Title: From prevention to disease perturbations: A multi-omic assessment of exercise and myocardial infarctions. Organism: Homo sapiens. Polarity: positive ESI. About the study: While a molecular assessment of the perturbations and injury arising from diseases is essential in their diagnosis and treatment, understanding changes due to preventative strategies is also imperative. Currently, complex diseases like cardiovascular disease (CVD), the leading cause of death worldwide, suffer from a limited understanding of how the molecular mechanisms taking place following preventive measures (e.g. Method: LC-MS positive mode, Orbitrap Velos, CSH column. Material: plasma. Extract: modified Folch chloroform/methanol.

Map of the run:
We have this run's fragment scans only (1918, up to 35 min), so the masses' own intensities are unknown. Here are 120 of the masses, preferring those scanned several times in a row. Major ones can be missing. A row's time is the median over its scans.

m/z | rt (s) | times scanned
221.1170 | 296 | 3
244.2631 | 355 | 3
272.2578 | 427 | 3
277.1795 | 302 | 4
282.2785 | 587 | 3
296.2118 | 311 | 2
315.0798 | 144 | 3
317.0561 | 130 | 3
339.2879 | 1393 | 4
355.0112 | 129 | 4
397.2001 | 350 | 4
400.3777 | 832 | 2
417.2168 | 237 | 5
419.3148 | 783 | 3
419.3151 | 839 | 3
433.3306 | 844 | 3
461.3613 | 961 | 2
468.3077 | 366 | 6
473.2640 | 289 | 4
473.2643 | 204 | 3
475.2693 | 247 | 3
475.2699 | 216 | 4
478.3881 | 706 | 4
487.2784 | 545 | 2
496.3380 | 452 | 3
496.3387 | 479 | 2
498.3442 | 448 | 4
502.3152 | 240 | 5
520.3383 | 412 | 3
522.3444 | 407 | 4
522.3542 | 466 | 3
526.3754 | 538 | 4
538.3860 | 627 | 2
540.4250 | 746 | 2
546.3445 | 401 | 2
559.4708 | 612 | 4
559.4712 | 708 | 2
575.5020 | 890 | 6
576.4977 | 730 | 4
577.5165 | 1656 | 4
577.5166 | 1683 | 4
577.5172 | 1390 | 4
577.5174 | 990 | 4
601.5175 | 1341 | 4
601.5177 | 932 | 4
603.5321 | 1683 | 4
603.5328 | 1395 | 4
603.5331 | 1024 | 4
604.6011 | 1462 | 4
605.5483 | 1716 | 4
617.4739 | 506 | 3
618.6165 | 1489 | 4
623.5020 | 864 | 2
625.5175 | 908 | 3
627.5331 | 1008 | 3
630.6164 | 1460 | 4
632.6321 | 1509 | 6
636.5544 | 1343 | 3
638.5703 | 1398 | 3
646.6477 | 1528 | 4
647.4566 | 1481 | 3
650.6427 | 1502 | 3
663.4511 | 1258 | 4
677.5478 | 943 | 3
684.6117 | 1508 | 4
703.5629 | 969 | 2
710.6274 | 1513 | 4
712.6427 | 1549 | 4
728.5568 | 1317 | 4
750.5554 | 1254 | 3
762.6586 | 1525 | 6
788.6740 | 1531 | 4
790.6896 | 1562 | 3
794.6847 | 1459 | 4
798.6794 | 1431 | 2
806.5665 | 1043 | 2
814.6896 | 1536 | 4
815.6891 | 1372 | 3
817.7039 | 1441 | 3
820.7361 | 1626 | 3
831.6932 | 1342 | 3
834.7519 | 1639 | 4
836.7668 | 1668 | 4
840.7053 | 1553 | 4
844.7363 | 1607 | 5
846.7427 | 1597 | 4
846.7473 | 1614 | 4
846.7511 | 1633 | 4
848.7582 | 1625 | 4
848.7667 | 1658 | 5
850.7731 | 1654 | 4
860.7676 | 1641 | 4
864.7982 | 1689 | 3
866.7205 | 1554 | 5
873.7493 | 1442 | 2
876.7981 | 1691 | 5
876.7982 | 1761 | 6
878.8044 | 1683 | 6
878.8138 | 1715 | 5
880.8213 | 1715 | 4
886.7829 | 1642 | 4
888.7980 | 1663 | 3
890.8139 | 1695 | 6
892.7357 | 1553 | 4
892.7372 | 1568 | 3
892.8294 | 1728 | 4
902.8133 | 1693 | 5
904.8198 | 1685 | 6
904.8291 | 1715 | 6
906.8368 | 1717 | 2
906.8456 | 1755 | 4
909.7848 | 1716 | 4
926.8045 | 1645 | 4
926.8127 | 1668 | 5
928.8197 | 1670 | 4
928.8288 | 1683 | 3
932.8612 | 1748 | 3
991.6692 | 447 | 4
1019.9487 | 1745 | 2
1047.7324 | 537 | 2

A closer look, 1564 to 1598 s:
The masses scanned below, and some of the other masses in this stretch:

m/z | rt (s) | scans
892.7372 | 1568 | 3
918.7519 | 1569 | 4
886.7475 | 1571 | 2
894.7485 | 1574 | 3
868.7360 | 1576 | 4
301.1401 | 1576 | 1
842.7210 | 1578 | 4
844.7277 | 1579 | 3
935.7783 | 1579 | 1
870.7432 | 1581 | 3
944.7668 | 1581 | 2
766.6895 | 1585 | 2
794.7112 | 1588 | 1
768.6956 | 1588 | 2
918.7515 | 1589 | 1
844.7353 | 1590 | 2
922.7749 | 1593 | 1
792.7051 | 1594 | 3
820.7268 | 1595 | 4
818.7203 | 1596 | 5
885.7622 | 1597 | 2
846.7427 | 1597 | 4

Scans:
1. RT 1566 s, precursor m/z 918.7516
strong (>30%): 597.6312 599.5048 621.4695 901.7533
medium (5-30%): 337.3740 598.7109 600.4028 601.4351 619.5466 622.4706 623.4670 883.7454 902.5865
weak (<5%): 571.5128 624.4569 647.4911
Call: The ion is C59H100NO6+. Likely class: Glycerolipids.
Peak formulas, by exact mass:
901.7533: C59H99NO5+•
623.4670: C40H63O5+
619.5466: C43H71O2+
599.5048: C39H67O4+
597.6312: C43H81+

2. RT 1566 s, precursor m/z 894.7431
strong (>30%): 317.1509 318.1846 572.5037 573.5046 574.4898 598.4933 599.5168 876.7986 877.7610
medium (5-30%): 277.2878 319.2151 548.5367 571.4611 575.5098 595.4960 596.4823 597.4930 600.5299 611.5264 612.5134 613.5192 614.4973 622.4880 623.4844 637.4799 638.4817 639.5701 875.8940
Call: Ion formula probably C57H98NO6+. The selected precursor is its M+2 isotope peak.

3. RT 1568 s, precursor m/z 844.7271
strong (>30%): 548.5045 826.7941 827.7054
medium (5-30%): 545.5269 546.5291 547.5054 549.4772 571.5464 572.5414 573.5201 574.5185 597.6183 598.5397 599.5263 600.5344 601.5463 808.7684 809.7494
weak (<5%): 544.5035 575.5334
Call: Ion formula probably C53H96NO6+. The selected precursor is its M+2 isotope peak.

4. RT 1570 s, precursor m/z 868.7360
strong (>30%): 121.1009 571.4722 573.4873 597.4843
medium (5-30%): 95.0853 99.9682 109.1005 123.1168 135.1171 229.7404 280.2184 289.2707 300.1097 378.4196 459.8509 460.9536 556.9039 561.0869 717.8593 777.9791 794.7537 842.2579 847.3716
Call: [M+NH4]+ of TG 52:6, C55H94O6 (rule-based lipid annotation).
Peak formulas, by exact mass:
573.4873: C37H65O4+
571.4722: C37H63O4+
280.2184: C21H28+•
135.1171: C10H15+
123.1168: C9H15+
121.1009: C9H13+
109.1005: C8H13+
95.0853: C7H11+

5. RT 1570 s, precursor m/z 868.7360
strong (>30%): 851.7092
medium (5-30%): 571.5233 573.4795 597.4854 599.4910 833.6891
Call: C55H98NO6+; most likely C55H94O6 as [M+NH4]+. No structure assigned.
Peak formulas, by exact mass:
851.7092: C55H95O6+
597.4854: C39H65O4+

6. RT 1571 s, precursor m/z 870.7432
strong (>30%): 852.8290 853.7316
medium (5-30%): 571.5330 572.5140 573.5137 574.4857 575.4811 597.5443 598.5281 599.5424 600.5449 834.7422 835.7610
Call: Ion formula probably C55H98NO6+. The selected precursor is its M+2 isotope peak.

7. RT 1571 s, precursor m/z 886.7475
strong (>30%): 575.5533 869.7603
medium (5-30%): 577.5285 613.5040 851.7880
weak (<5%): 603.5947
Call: C55H100NO7+; most likely C55H96O7 as [M+NH4]+. No structure assigned. A better scan would help confirm this.
Peak formulas, by exact mass:
613.5040: C36H69O7+
575.5533: C42H71+

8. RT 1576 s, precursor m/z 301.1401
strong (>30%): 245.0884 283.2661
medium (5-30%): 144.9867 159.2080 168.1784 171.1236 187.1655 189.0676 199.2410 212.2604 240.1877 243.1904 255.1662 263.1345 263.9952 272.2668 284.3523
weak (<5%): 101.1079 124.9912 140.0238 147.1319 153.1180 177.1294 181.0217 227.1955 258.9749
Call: Ion formula probably C16H22NaO4+. A better scan would help confirm this.

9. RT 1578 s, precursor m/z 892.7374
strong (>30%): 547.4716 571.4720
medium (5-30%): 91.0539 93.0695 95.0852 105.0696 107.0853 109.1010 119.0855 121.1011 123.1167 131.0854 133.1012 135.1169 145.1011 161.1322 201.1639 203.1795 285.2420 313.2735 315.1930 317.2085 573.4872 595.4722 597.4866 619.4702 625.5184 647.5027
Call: [M+NH4]+ of TG 54:8, C57H94O6 (rule-based lipid annotation).
Peak formulas, by exact mass:
647.5027: C43H67O4+
625.5184: C41H69O4+
619.4702: C41H63O4+
597.4866: C39H65O4+
595.4722: C39H63O4+
573.4872: C37H65O4+
571.4720: C37H63O4+
547.4716: C35H63O4+
313.2735: C19H37O3+
285.2420: C17H33O3+
203.1795: C15H23+
201.1639: C15H21+
161.1322: C12H17+
145.1011: C11H13+
135.1169: C10H15+
133.1012: C10H13+
131.0854: C10H11+
123.1167: C9H15+
121.1011: C9H13+
119.0855: C9H11+
109.1010: C8H13+
107.0853: C8H11+
105.0696: C8H9+
95.0852: C7H11+
93.0695: C7H9+
91.0539: C7H7+

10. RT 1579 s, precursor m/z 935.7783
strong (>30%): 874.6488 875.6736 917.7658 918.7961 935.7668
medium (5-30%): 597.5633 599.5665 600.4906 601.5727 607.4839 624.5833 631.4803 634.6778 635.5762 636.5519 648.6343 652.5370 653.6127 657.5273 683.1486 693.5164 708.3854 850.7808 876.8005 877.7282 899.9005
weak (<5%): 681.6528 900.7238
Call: Ion formula probably C59H103N2O6+. This ion alone may not settle the call.

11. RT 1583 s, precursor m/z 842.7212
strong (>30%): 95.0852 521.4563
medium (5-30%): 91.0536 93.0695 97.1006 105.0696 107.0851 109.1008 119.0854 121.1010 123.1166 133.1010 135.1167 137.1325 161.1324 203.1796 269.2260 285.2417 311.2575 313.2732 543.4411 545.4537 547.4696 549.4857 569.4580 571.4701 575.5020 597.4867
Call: triacylglycerol; TG 50:5; C53H92O6; [M+NH4]+.
Peak formulas, by exact mass:
597.4867: C39H65O4+
575.5020: C37H67O4+
571.4701: C37H63O4+
569.4580: C37H61O4+
549.4857: C35H65O4+
547.4696: C35H63O4+
543.4411: C35H59O4+
521.4563: C33H61O4+
313.2732: C19H37O3+
311.2575: C19H35O3+
285.2417: C17H33O3+
269.2260: C20H29+
203.1796: C15H23+
161.1324: C12H17+
137.1325: C10H17+
135.1167: C10H15+
133.1010: C10H13+
123.1166: C9H15+
121.1010: C9H13+
119.0854: C9H11+
109.1008: C8H13+
107.0851: C8H11+
105.0696: C8H9+
97.1006: C7H13+
95.0852: C7H11+
93.0695: C7H9+
91.0536: C7H7+

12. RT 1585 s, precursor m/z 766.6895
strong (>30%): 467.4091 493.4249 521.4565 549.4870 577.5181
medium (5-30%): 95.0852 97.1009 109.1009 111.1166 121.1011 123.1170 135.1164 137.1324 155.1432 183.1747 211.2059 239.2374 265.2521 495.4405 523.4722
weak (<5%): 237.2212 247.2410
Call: [M+NH4]+ of TG 44:1, C47H88O6 (rule-based lipid annotation).
Peak formulas, by exact mass:
577.5181: C37H69O4+
549.4870: C35H65O4+
523.4722: C33H63O4+
521.4565: C33H61O4+
495.4405: C31H59O4+
493.4249: C31H57O4+
467.4091: C29H55O4+
265.2521: C18H33O+
239.2374: C16H31O+
237.2212: C16H29O+
211.2059: C14H27O+
183.1747: C12H23O+
155.1432: C10H19O+
137.1324: C10H17+
135.1164: C10H15+
123.1170: C9H15+
121.1011: C9H13+
111.1166: C8H15+
109.1009: C8H13+
97.1009: C7H13+
95.0852: C7H11+

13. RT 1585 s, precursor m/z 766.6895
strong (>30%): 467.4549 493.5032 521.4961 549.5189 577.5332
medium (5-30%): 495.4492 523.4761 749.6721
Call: Ion formula probably C47H92NO6+.

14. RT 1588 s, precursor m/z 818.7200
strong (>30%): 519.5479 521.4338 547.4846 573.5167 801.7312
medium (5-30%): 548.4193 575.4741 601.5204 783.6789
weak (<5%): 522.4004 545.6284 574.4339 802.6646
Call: Ion formula probably C51H96NO6+.

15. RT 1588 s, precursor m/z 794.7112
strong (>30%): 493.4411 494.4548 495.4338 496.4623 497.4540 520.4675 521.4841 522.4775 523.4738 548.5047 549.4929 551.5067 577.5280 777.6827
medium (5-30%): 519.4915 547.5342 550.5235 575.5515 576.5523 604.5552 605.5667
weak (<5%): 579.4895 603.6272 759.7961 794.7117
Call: Ion formula probably C49H94NO6+. The selected precursor is its M+2 isotope peak.

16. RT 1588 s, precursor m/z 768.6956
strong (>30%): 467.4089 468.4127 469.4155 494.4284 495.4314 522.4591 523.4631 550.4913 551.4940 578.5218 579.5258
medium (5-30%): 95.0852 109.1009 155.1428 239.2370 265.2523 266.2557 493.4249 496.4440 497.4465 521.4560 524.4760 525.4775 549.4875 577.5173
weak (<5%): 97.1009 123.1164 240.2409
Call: Ion formula probably C47H92NO6+. The selected precursor is its M+2 isotope peak.

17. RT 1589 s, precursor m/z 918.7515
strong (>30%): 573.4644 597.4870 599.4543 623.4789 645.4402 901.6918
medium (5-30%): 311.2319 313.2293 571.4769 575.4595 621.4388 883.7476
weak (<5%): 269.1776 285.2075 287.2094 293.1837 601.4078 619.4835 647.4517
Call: The ion is C59H100NO6+. Likely class: Glycerolipids.
Peak formulas, by exact mass:
599.4543: C37H61NO5+•
597.4870: C39H65O4+
573.4644: C40H61O2+

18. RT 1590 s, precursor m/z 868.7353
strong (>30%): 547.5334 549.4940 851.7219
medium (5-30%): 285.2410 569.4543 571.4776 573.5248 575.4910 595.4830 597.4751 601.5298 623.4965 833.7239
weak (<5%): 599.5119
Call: The ion is C55H98NO6+. A better scan would help confirm this.

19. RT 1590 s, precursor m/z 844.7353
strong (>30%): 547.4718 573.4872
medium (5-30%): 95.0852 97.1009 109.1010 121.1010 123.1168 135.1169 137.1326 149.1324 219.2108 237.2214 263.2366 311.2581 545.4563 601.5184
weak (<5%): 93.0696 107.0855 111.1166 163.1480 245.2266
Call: triacylglycerol; TG 50:4; C53H94O6; [M+NH4]+.
Peak formulas, by exact mass:
601.5184: C39H69O4+
573.4872: C37H65O4+
547.4718: C35H63O4+
545.4563: C35H61O4+
311.2581: C19H35O3+
263.2366: C18H31O+
237.2214: C16H29O+
219.2108: C16H27+
149.1324: C11H17+
137.1326: C10H17+
135.1169: C10H15+
123.1168: C9H15+
121.1010: C9H13+
109.1010: C8H13+
97.1009: C7H13+
95.0852: C7H11+
93.0696: C7H9+

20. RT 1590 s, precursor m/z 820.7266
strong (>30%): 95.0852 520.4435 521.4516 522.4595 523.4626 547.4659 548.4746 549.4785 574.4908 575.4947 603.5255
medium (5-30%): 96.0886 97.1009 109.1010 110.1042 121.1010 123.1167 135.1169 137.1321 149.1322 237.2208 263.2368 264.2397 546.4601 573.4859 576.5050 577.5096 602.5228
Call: Ion formula probably C51H96NO6+. The selected precursor is its M+2 isotope peak.

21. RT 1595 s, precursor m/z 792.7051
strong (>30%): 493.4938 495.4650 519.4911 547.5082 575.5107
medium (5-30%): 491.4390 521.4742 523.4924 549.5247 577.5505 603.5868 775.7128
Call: The ion is C49H94NO6+. Likely class: Glycerolipids.
Peak formulas, by exact mass:
549.5247: C36H69O3+
547.5082: C36H67O3+

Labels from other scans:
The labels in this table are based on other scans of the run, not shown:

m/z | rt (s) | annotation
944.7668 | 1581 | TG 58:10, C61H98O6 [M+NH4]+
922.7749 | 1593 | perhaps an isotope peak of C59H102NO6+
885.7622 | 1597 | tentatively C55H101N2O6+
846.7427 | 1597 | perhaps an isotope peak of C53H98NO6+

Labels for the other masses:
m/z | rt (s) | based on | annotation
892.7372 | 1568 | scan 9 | TG 54:8, C57H94O6 [M+NH4]+
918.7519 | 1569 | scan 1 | C59H100NO6+
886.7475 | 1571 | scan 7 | probably C55H96O7 [M+NH4]+
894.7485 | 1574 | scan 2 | perhaps an isotope peak of C57H98NO6+
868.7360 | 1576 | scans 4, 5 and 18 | TG 52:6, C55H94O6 [M+NH4]+
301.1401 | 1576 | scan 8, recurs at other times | tentatively C16H22NaO4+ (perhaps background, or a peak's tail)
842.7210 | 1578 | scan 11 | TG 50:5, C53H92O6 [M+NH4]+
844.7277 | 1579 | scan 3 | perhaps an isotope peak of C53H96NO6+
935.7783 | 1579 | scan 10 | tentatively C59H103N2O6+
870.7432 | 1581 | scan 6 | perhaps an isotope peak of C55H98NO6+
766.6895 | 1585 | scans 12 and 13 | TG 44:1, C47H88O6 [M+NH4]+
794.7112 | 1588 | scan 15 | perhaps an isotope peak of C49H94NO6+
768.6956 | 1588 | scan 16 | perhaps an isotope peak of C47H92NO6+
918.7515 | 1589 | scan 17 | C59H100NO6+
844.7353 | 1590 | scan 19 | TG 50:4, C53H94O6 [M+NH4]+
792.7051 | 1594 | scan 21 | C49H94NO6+
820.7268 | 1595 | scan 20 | perhaps an isotope peak of C51H96NO6+
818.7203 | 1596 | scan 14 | tentatively C51H96NO6+